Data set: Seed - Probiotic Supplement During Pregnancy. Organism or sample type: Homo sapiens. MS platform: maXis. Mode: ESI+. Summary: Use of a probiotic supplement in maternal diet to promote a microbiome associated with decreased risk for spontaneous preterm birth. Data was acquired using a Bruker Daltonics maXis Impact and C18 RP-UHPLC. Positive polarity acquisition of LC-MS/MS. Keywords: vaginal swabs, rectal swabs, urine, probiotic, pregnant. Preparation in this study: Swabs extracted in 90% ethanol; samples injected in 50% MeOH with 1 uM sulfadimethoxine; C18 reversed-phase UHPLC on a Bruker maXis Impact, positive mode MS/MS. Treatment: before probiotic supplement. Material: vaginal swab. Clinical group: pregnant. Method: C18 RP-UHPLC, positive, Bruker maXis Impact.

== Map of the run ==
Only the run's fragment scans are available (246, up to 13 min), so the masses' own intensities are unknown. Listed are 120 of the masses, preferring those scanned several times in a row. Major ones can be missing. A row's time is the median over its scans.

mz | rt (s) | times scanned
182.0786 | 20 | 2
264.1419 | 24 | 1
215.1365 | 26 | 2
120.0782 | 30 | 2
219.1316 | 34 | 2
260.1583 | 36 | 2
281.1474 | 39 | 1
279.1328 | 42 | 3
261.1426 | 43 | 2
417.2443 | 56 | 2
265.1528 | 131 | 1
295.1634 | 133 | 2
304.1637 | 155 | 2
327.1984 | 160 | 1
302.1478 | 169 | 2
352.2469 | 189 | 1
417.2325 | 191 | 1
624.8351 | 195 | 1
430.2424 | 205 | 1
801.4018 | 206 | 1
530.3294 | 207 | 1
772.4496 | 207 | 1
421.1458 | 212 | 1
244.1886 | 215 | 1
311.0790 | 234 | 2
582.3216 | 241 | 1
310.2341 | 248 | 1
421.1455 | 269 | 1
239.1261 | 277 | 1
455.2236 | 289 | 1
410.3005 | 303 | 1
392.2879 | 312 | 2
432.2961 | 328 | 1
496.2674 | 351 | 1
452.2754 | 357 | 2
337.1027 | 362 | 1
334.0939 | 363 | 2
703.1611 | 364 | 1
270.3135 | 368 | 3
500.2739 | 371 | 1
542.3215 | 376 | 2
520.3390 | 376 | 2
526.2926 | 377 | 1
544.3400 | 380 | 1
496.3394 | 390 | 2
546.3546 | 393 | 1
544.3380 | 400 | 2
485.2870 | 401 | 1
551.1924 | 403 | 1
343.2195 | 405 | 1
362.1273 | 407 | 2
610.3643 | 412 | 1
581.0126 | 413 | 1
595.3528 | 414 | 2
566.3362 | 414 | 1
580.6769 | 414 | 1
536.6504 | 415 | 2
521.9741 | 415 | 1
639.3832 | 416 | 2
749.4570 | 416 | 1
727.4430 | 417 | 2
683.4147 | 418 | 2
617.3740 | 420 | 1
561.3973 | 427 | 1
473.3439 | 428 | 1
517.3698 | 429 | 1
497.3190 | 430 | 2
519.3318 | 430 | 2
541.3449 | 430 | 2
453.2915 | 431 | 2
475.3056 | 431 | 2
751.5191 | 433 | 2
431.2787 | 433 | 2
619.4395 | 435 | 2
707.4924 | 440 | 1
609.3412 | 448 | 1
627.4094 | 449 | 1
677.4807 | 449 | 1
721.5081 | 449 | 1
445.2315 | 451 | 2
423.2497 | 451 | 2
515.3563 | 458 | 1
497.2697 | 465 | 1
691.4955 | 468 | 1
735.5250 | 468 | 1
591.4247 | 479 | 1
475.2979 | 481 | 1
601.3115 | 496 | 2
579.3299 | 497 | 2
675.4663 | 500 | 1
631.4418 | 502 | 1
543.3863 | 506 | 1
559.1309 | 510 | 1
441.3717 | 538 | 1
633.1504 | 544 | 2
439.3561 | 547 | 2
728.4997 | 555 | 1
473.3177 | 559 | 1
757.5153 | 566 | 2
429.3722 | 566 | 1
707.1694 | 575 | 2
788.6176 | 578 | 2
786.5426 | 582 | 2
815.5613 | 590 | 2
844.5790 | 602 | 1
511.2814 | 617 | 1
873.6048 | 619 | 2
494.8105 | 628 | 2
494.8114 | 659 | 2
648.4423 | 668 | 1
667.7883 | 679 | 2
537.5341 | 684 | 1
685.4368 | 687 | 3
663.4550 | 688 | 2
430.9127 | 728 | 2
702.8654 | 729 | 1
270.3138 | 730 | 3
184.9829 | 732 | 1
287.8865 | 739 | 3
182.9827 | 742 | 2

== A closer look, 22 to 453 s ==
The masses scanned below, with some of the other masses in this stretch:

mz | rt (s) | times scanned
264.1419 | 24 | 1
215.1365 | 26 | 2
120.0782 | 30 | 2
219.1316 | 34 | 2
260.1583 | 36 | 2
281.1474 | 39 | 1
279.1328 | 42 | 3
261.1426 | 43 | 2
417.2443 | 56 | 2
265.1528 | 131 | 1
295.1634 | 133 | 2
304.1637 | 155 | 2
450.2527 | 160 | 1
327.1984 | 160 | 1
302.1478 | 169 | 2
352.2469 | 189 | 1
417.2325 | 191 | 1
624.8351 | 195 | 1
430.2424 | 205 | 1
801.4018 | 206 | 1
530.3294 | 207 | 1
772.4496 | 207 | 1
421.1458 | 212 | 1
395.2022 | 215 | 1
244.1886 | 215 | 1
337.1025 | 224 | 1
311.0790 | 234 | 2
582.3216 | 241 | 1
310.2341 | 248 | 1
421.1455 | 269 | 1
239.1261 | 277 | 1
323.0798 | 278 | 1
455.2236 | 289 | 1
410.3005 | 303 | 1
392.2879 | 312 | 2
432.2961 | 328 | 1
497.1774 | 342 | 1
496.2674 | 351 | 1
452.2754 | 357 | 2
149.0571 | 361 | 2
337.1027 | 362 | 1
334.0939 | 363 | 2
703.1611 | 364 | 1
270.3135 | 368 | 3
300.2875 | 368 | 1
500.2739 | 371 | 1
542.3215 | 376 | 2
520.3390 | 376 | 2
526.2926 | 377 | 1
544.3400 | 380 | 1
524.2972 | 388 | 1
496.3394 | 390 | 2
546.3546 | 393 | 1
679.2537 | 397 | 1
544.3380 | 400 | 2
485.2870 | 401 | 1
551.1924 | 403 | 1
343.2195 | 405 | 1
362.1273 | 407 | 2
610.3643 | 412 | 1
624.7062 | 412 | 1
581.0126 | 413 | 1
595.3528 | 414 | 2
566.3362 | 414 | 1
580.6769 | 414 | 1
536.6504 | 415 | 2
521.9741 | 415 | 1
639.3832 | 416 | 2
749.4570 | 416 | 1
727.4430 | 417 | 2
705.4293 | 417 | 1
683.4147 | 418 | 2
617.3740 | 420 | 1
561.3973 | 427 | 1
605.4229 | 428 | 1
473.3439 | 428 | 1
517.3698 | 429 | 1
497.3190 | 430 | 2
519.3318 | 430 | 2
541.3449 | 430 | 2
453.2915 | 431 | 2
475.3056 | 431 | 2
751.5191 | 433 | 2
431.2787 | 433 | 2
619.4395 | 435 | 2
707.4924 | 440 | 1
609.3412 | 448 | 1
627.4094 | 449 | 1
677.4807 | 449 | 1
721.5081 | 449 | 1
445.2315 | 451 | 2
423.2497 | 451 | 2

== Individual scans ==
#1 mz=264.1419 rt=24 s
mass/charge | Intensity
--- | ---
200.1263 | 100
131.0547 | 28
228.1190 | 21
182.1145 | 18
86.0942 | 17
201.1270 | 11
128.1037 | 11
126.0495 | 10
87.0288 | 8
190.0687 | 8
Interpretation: Mass differences fit 2 H2O to 228.1190, CH2O2 + H2O to 200.1263. Fragments with one fitting formula: 86.0942 C5H12N+. Candidate ion formulas, none certain: C11H22NO6+ 0.25.

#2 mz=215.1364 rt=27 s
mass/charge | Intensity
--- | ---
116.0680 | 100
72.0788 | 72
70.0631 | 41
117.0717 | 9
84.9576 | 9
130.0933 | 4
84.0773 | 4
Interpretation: Ion C10H19N2O3+, likely [M+H]+ of C10H18N2O3; structure open. Class: Carboxylic acids and derivatives. This scan alone may not settle the call.
Annotated peaks:
- m/z 70.0631 C4H8N+
- m/z 72.0788 C4H10N+

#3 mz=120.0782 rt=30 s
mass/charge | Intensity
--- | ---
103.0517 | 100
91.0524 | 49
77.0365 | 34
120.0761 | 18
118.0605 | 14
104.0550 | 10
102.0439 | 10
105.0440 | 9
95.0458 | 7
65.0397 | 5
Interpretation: Mass differences fit NH3 to 103.0517. Candidate ion formulas, none certain: C6H11NNa+ 0.21.

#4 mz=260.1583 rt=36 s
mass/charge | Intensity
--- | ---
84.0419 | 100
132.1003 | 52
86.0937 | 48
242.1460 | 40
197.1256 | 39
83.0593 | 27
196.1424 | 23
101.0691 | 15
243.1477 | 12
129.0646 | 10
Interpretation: The ion is C11H22N3O4+.
Annotated peaks:
- m/z 83.0593 C4H7N2+
- m/z 101.0691 C4H9N2O+
- m/z 129.0646 C5H9N2O2+
- m/z 132.1003 C6H14NO2+
- m/z 196.1424 C10H18N3O+
- m/z 197.1256 C10H17N2O2+
- m/z 242.1460 C11H20N3O3+

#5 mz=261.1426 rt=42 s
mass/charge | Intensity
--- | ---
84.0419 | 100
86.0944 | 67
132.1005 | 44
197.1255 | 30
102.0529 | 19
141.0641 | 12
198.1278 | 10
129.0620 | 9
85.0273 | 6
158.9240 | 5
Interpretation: Ion C11H21N2O5+, likely [M+H]+ of C11H20N2O5; structure open.
Candidates for C11H20N2O5 [M+H]+, with the chance of each:
- Glu-Leu, CC(C)CC(NC(=O)C(N)CCC(=O)O)C(=O)O (35%)
- something else (65%)
Annotated peaks:
- m/z 85.0273 C4H5O2+
- m/z 86.0944 C5H12N+
- m/z 102.0529 C4H8NO2+
- m/z 132.1005 C6H14NO2+
- m/z 141.0641 C6H9N2O2+
- m/z 197.1255 C10H17N2O2+

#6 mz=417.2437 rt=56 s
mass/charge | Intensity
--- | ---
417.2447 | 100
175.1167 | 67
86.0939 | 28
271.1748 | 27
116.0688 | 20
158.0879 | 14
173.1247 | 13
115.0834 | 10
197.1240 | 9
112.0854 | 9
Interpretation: Ion C17H33N6O6+, likely [M+H]+ of C17H32N6O6; structure open.
Annotated peaks:
- m/z 112.0854 C5H10N3+
- m/z 175.1167 C6H15N4O2+
- m/z 197.1240 C5H17N4O4+
- m/z 271.1748 C12H23N4O3+
- m/z 417.2447 C17H33N6O6+ precursor

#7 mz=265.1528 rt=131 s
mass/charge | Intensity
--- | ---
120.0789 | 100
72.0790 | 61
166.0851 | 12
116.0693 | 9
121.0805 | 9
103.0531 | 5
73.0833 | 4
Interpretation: Ion C14H21N2O3+, likely [M+H]+ of C14H20N2O3; structure open.
Candidates for C14H20N2O3 [M+H]+, with the chance of each:
- Valylphenylalanine, CC(C)C(N)C(=O)NC(Cc1ccccc1)C(=O)O (10%)
- something else (90%)
Annotated peaks:
- m/z 72.0790 C4H10N+
- m/z 103.0531 C8H7+
- m/z 116.0693 C5H10NO2+
- m/z 120.0789 C8H10N+
- m/z 166.0851 C9H12NO2+

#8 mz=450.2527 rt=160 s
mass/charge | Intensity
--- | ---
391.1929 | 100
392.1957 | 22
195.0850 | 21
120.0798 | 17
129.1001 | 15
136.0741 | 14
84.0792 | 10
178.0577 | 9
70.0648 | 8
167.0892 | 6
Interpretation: Fragments with one fitting formula: 84.0792 C5H10N+, 70.0648 C4H8N+.

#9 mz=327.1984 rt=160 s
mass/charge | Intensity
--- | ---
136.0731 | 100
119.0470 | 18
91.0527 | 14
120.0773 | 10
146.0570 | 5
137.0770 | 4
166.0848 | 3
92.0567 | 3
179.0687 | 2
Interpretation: Tentatively heptaethylene glycol, OCCOCCOCCOCCOCCOCCOCCO (C14H30O8, [M+H]+). This scan alone may not settle the call.
Candidates for C14H30O8 [M+H]+, with the chance of each:
- heptaethylene glycol, OCCOCCOCCOCCOCCOCCOCCO (69%)
- something else (31%)
Annotated peaks:
- m/z 91.0527 C7H7+
- m/z 119.0470 C8H7O+

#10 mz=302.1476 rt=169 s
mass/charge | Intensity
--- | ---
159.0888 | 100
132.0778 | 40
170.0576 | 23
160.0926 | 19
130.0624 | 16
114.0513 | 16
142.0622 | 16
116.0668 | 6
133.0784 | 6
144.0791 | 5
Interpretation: [M+H]+ of C16H19N3O3; probably trp-pro, NC(Cc1c[nH]c2ccccc12)C(=O)N1CCCC1C(=O)O or a near isomer.
Annotated peaks:
- m/z 144.0791 C10H10N+
- m/z 170.0576 C11H8NO+

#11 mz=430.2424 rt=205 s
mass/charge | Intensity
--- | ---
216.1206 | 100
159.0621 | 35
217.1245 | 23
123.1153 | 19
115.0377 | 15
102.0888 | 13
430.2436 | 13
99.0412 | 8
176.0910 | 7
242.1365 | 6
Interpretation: Likely COC(=O)CCC(=O)OCCN1C(C)(C)CC(OC(=O)CCC(=O)OC)CC1(C)C (C21H35NO8, [M+H]+).
Candidates for C21H35NO8 [M+H]+, with the chance of each:
- COC(=O)CCC(=O)OCCN1C(C)(C)CC(OC(=O)CCC(=O)OC)CC1(C)C (78%)
- something else (22%)
Annotated peaks:
- m/z 115.0377 C5H7O3+ from *C(=O)CCC(=O)OC
- m/z 123.1153 C9H15+
- m/z 176.0910 C7H14NO4+
- m/z 216.1206 C10H18NO4+
- m/z 242.1365 C12H20NO4+
- m/z 430.2436 C21H36NO8+ precursor

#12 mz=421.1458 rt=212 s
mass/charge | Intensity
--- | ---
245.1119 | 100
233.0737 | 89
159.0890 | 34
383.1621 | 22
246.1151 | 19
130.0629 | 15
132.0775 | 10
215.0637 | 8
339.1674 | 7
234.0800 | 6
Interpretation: Best ion formula, uncertain: C19H26NaO9+. This scan alone may not settle the call. Some main peaks are unassigned, so the spectrum may be mixed.

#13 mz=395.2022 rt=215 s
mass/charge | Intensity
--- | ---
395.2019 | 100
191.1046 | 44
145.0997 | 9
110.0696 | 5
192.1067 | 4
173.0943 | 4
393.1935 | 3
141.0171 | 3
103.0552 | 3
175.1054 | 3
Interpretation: Tentatively Megastigm-5-en-4-one 9-glucoside, CC1=C(CCC(C)OC2OC(CO)C(O)C(O)C2O)C(C)(C)CCC1=O or a related isomer (C19H32O7, [M+Na]+). Another ion of the same compound would help confirm this.
Annotated peaks:
- m/z 103.0552 C8H7+
- m/z 141.0171 C6H5O4+
- m/z 395.2019 C19H32NaO7+ precursor

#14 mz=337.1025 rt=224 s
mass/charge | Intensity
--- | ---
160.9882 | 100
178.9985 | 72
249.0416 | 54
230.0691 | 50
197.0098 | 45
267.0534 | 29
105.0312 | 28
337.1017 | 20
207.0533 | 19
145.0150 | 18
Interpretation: Best ion formula, uncertain: C18H18NaO5+. This spectrum alone may not be enough to confirm it. Some main peaks are unassigned, so the spectrum may be mixed.

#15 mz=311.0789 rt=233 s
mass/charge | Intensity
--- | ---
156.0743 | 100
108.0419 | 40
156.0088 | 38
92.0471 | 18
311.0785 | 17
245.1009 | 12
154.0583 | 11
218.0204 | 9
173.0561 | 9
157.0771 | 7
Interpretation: Likely Sulfadimethoxine, COc1cc(NS(=O)(=O)c2ccc(N)cc2)nc(OC)n1 (C12H14N4O4S, [M+H]+).
Candidates for C12H14N4O4S [M+H]+, with the chance of each:
- Sulfadimethoxine, COc1cc(NS(=O)(=O)c2ccc(N)cc2)nc(OC)n1 (79%)
- sulphamoprine, COc1cc(OC)nc(NS(=O)(=O)c2ccc(N)cc2)n1 (9%)
- Sulfadoxine, COc1ncnc(NS(=O)(=O)c2ccc(N)cc2)c1OC (5%)
- something else (7%)
Annotated peaks:
- m/z 154.0583 C6H8N3O2+ from *Nc1cc(OC)nc(OC)n1
- m/z 156.0743 C6H10N3O2+ from *Nc1cc(OC)nc(OC)n1
- m/z 173.0561 C6H9N2O4+
- m/z 245.1009 C12H13N4O2+
- m/z 311.0785 C12H15N4O4S+ precursor

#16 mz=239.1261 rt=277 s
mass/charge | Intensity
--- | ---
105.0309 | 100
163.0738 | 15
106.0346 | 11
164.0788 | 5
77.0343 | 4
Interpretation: Best ion formula, uncertain: C13H19O4+. This scan alone may not settle the call. Some main peaks are unassigned, so the spectrum may be mixed.

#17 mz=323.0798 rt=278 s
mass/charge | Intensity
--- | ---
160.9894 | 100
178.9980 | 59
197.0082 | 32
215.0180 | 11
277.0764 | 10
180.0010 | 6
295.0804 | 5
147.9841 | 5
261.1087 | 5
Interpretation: Likely metal adduct ion.

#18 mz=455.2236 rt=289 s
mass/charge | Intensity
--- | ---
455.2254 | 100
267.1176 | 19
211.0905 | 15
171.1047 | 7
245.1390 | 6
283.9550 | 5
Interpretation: Best ion formula, uncertain: C23H28N8NaO+.
Candidates for C23H28N8O [M+Na]+, with the chance of each:
- CCn1c(C(=O)N(C2CC2)C2CC2)cc2c3c(ncn3C)c(Nc3cc(C)n(C)n3)nc21 (32%)
- something else (68%)
Annotated peaks:
- m/z 245.1390 C13H17N4O+
- m/z 455.2254 C23H28N8NaO+ precursor

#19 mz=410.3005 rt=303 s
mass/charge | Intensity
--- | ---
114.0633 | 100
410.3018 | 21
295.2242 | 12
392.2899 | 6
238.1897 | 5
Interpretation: Best ion formula, uncertain: C22H40N3O4+. Another ion of the same compound would help confirm this.

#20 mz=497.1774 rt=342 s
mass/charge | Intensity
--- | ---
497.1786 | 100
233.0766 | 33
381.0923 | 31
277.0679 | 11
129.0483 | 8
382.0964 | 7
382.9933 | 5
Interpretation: Ion C25H30NaO9+, likely [M+Na]+ of C25H30O9; structure open.
Annotated peaks:
- m/z 233.0766 C11H14NaO4+
- m/z 381.0923 C19H18NaO7+
- m/z 497.1786 C25H30NaO9+ precursor

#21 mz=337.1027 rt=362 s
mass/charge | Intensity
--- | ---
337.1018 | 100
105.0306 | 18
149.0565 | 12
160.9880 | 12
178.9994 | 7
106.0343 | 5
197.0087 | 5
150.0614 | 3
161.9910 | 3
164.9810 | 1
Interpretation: Likely Diethylene glycol dibenzoate, O=C(OCCOCCOC(=O)c1ccccc1)c1ccccc1 (C18H18O5, [M+Na]+).

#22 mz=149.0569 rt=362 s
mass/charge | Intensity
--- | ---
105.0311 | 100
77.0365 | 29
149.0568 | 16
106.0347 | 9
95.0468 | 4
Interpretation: Best ion formula, uncertain: C7H10NaO2+. May be an in-source fragment.

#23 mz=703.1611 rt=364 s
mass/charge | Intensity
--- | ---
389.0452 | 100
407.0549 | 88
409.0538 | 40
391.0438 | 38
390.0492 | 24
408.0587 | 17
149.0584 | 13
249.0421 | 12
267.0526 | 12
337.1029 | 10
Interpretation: Candidate ion formulas, none certain: C28H35N2O17S+ 0.14.

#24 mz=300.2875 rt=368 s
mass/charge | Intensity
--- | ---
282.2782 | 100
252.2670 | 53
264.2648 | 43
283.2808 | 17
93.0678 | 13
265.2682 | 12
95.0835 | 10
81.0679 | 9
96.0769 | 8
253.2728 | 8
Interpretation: Best ion formula, uncertain: C18H38NO2+. This scan alone may not settle the call.
Candidates for C18H37NO2 [M+H]+, with the chance of each:
- 2-[dimethyl(tetradecyl)azaniumyl]acetate, CCCCCCCCCCCCCC[N+](C)(C)CC(=O)[O-] (24%)
- something else (76%)
Annotated peaks:
- m/z 81.0679 C6H9+
- m/z 93.0678 C7H9+
- m/z 95.0835 C7H11+
- m/z 252.2670 C17H34N+
- m/z 264.2648 C18H34N+
- m/z 282.2782 C18H36NO+

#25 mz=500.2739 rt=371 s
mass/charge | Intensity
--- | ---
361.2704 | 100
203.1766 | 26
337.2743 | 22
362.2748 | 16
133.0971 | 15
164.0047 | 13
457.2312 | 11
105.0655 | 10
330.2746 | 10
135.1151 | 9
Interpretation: Likely the lipid LPE 18:2 (C23H44NO7P, [M+Na]+). This scan alone may not settle the call.
Annotated peaks:
- m/z 337.2743 C21H37O3+
- m/z 361.2704 C21H38NaO3+
- m/z 457.2312 C21H39NaO7P+

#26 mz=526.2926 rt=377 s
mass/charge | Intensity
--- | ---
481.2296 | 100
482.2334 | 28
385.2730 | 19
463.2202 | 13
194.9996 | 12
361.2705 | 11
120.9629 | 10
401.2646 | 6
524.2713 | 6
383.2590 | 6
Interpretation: A weak lead: LPE 20:3, C25H46NO7P, [M+Na]+. Another ion of the same compound would help confirm this.
Annotated peaks:
- m/z 481.2296 C23H39NaO7P+

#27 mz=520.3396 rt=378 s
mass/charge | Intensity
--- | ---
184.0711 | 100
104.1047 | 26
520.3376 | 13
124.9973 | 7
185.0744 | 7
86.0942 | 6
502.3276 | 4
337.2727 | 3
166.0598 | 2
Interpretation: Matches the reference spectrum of LPC 18:2: C26H50NO7P, ion [M+H]+.
Annotated peaks:
- m/z 86.0942 C5H12N+
- m/z 104.1047 C5H14NO+
- m/z 124.9973 C2H6O4P+
- m/z 184.0711 C5H15NO4P+
- m/z 502.3276 C26H49NO6P+
- m/z 520.3376 C26H51NO7P+ precursor

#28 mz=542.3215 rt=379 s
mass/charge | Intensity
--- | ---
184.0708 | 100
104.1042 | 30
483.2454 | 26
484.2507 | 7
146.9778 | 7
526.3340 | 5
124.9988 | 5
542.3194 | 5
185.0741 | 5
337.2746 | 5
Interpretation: Comes out with scan 27, and together they fit one molecule, C26H50NO7P, as [M+H]+ there and [M+Na]+ here. The ion is then C26H50NNaO7P+.
Annotated peaks:
- m/z 483.2454 C23H41NaO7P+
- m/z 542.3194 C26H50NNaO7P+ precursor

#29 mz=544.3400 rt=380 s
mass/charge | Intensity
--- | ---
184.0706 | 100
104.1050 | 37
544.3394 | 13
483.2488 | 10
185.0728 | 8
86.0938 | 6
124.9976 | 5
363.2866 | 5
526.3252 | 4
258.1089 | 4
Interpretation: Likely the lipid LPC 20:4 (C28H50NO7P, [M+H]+).
Annotated peaks:
- m/z 104.1050 C5H14NO+
- m/z 124.9976 C2H6O4P+
- m/z 184.0706 C5H15NO4P+
- m/z 363.2866 C23H39O3+
- m/z 526.3252 C28H49NO6P+
- m/z 544.3394 C28H51NO7P+ precursor

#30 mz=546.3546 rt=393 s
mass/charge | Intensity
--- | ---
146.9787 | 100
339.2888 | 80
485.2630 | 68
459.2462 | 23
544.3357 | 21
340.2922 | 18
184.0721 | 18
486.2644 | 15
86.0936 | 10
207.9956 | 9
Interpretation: The ion is C28H53NO7P+.

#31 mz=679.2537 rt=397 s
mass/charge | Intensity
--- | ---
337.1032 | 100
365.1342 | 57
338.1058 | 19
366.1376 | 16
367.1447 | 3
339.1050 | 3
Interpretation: Candidate ion formulas, none certain: C33H43O15+ 0.27; C28H43N2O17+ 0.10.

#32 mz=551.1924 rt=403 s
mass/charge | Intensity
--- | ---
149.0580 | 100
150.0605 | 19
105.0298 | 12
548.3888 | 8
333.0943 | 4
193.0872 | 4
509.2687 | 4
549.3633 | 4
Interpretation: Ion C30H31O10+, likely [M+H]+ of C30H30O10; structure open. This scan alone may not settle the call.
Candidates for C30H30O10 [M+H]+, with the chance of each:
- O=C(OCCOCCOC(=O)c1ccccc1C(=O)OCCOCCOC(=O)c1ccccc1)c1ccccc1 (in silico) (18%)
- something else (82%)
Annotated peaks:
- m/z 149.0580 C9H9O2+
- m/z 333.0943 C17H17O7+

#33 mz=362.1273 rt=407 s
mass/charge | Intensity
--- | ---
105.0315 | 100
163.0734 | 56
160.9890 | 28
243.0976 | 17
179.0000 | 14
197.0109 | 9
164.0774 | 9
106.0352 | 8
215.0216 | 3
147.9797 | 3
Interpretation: No confident match or formula.

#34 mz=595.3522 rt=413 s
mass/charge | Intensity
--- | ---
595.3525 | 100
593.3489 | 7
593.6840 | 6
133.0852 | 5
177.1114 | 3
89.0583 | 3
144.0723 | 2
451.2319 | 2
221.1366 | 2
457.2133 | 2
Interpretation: Fragments with one fitting formula: 89.0583 C4H9O2+.

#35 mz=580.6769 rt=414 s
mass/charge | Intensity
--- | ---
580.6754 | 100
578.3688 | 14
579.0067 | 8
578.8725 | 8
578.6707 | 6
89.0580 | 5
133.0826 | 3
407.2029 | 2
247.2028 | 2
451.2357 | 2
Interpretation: Fragments with one fitting formula: 89.0580 C4H9O2+.

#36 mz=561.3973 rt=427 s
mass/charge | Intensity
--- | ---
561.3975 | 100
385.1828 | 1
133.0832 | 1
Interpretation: Best ion formula, uncertain: C28H58NaO9+. This scan alone may not settle the call.

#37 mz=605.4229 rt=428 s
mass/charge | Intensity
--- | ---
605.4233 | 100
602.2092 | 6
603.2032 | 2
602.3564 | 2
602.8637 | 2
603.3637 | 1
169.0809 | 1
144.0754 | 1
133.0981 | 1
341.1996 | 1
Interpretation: Best ion formula, uncertain: C32H61O10+. Another ion of the same compound would help confirm this.

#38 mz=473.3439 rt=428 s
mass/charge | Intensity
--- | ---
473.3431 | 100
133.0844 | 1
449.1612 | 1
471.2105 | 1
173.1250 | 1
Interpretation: Best ion formula, uncertain: C24H50NaO7+. This scan alone may not settle the call.

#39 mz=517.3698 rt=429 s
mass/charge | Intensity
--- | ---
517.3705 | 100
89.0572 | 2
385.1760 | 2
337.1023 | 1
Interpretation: Best ion formula, uncertain: C26H54NaO8+. This scan alone may not settle the call.

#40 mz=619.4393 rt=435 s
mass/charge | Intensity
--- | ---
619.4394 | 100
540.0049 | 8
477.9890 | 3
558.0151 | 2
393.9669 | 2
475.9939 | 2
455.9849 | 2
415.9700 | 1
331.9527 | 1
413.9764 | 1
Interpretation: Best ion formula, uncertain: C31H64NaO10+. Another ion of the same compound would help confirm this.

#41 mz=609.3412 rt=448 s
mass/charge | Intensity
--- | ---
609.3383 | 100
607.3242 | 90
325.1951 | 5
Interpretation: Best ion formula, uncertain: C34H50NaO8+.

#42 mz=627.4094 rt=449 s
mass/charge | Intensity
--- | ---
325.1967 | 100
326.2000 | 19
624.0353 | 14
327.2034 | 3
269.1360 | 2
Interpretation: Best ion formula, uncertain: C32H60NaO10+. This scan alone may not settle the call.

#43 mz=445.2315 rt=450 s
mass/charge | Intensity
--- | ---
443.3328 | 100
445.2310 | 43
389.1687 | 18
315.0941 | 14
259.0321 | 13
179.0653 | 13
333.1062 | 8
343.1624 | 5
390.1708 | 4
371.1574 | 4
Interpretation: Best ion formula, uncertain: C20H39NaO7P+.

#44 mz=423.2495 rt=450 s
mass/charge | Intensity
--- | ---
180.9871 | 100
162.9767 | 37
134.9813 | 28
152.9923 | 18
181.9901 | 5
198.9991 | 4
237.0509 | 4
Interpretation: Tentatively dibutyl 2-dibutoxyphosphorylbutanedioate, CCCCOC(=O)CC(C(=O)OCCCC)P(=O)(OCCCC)OCCCC (C20H39O7P, [M+H]+).
Candidates for C20H39O7P [M+H]+, with the chance of each:
- dibutyl 2-dibutoxyphosphorylbutanedioate, CCCCOC(=O)CC(C(=O)OCCCC)P(=O)(OCCCC)OCCCC (64%)
- something else (36%)
Annotated peaks:
- m/z 152.9923 C3H6O5P+
- m/z 162.9767 C4H4O5P+
- m/z 180.9871 C4H6O6P+
- m/z 198.9991 C4H8O7P+

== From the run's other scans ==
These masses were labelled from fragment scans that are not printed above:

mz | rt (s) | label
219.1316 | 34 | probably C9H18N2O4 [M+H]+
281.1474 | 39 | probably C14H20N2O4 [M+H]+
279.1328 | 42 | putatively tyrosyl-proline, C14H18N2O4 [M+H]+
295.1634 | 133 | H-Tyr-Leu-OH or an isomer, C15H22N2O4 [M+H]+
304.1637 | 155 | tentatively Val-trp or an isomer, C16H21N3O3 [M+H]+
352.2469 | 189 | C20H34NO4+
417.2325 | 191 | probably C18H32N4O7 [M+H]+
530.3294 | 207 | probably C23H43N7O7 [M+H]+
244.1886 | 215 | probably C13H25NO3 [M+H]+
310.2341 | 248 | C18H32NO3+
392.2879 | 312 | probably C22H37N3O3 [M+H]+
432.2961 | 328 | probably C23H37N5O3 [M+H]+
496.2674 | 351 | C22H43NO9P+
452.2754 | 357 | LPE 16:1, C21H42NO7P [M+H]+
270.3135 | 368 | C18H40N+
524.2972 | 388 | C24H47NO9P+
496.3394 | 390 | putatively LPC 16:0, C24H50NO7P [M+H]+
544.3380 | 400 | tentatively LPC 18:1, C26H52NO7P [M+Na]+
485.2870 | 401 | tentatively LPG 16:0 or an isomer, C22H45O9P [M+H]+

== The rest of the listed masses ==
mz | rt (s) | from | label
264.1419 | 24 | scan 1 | unknown
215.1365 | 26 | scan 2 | probably C10H18N2O3 [M+H]+
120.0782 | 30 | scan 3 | unknown
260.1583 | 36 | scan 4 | C11H22N3O4+
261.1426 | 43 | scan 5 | probably C11H20N2O5 [M+H]+
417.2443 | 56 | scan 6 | probably C17H32N6O6 [M+H]+
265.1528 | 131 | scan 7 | probably C14H20N2O3 [M+H]+
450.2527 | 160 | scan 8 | unknown
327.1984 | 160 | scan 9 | tentatively heptaethylene glycol, C14H30O8 [M+H]+, usually a lab contaminant
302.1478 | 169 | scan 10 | likely trp-pro or an isomer, C16H19N3O3 [M+H]+
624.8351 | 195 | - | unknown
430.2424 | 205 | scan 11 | likely COC(=O)CCC(=O)OCCN1C(C)(C)CC(OC(=O)CCC(=O)OC)CC1(C)C, C21H35NO8 [M+H]+, usually a lab contaminant
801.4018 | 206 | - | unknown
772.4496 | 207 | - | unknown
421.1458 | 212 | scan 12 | tentatively C19H26NaO9+ (the spectrum may be mixed)
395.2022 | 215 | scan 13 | tentatively Megastigm-5-en-4-one 9-glucoside or an isomer, C19H32O7 [M+Na]+
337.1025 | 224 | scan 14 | tentatively C18H18NaO5+ (the spectrum may be mixed)
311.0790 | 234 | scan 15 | likely Sulfadimethoxine, C12H14N4O4S [M+H]+, often an added standard
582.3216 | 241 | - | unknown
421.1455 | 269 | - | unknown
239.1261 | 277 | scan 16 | tentatively C13H19O4+ (the spectrum may be mixed)
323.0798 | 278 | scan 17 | probably a metal adduct ion
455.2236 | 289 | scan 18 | tentatively C23H28N8NaO+
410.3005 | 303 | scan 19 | tentatively C22H40N3O4+
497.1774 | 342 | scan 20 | probably C25H30O9 [M+Na]+
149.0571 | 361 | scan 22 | tentatively C7H10NaO2+
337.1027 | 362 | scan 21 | likely Diethylene glycol dibenzoate, C18H18O5 [M+Na]+, usually a lab contaminant
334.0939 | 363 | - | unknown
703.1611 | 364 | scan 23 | unknown
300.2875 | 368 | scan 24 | tentatively C18H38NO2+
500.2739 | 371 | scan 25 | likely LPE 18:2, C23H44NO7P [M+Na]+
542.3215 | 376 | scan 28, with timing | probably [M+Na]+ of the molecule that gives 520.3390 (putatively LPC 18:2)
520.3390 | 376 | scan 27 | putatively LPC 18:2, C26H50NO7P [M+H]+
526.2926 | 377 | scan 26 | tentatively LPE 20:3, C25H46NO7P [M+Na]+
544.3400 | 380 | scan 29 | likely LPC 20:4, C28H50NO7P [M+H]+
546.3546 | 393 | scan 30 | probably C28H53NO7P+
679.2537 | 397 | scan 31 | unknown
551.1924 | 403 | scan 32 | probably C30H30O10 [M+H]+
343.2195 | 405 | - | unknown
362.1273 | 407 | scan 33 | unknown
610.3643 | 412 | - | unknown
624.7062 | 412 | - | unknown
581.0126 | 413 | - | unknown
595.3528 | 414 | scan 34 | unknown
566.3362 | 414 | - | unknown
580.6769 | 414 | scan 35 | unknown
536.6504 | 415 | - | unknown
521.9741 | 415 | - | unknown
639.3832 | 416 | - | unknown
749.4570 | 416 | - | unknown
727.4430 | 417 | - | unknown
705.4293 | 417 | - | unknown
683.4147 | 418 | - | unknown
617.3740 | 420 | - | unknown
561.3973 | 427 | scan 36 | tentatively C28H58NaO9+
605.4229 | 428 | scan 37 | tentatively C32H61O10+
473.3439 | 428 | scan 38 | tentatively C24H50NaO7+
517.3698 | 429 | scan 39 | tentatively C26H54NaO8+
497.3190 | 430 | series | probably an ethoxylated polymer, in a series 44.026 Da apart in neutral mass
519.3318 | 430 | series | probably an ethoxylated polymer, in a series 44.026 Da apart in neutral mass
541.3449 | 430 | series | probably an ethoxylated polymer, in a series 44.026 Da apart in neutral mass
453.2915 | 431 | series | probably an ethoxylated polymer, in a series 44.026 Da apart in neutral mass
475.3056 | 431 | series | probably an ethoxylated polymer, in a series 44.026 Da apart in neutral mass
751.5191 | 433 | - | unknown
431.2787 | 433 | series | probably an ethoxylated polymer, in a series 44.026 Da apart in neutral mass
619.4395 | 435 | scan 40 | tentatively C31H64NaO10+
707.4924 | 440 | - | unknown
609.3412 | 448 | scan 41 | tentatively C34H50NaO8+
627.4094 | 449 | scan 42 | tentatively C32H60NaO10+
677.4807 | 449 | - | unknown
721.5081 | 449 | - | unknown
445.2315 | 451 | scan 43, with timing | probably [M+Na]+ of the molecule that gives 423.2497 (tentatively dibutyl 2-dibutoxyphosphorylbutanedioate), usually a lab contaminant
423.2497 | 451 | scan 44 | tentatively dibutyl 2-dibutoxyphosphorylbutanedioate, C20H39O7P [M+H]+, usually a lab contaminant

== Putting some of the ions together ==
- At 376 s, 2 masses probably come from one molecule, putatively LPC 18:2 (C26H50NO7P): 520.3390 [M+H]+ and 542.3215 [M+Na]+.
- At 451 s, 2 masses probably come from one molecule, tentatively dibutyl 2-dibutoxyphosphorylbutanedioate (C20H39O7P), usually a lab contaminant: 423.2497 [M+H]+ and 445.2315 [M+Na]+.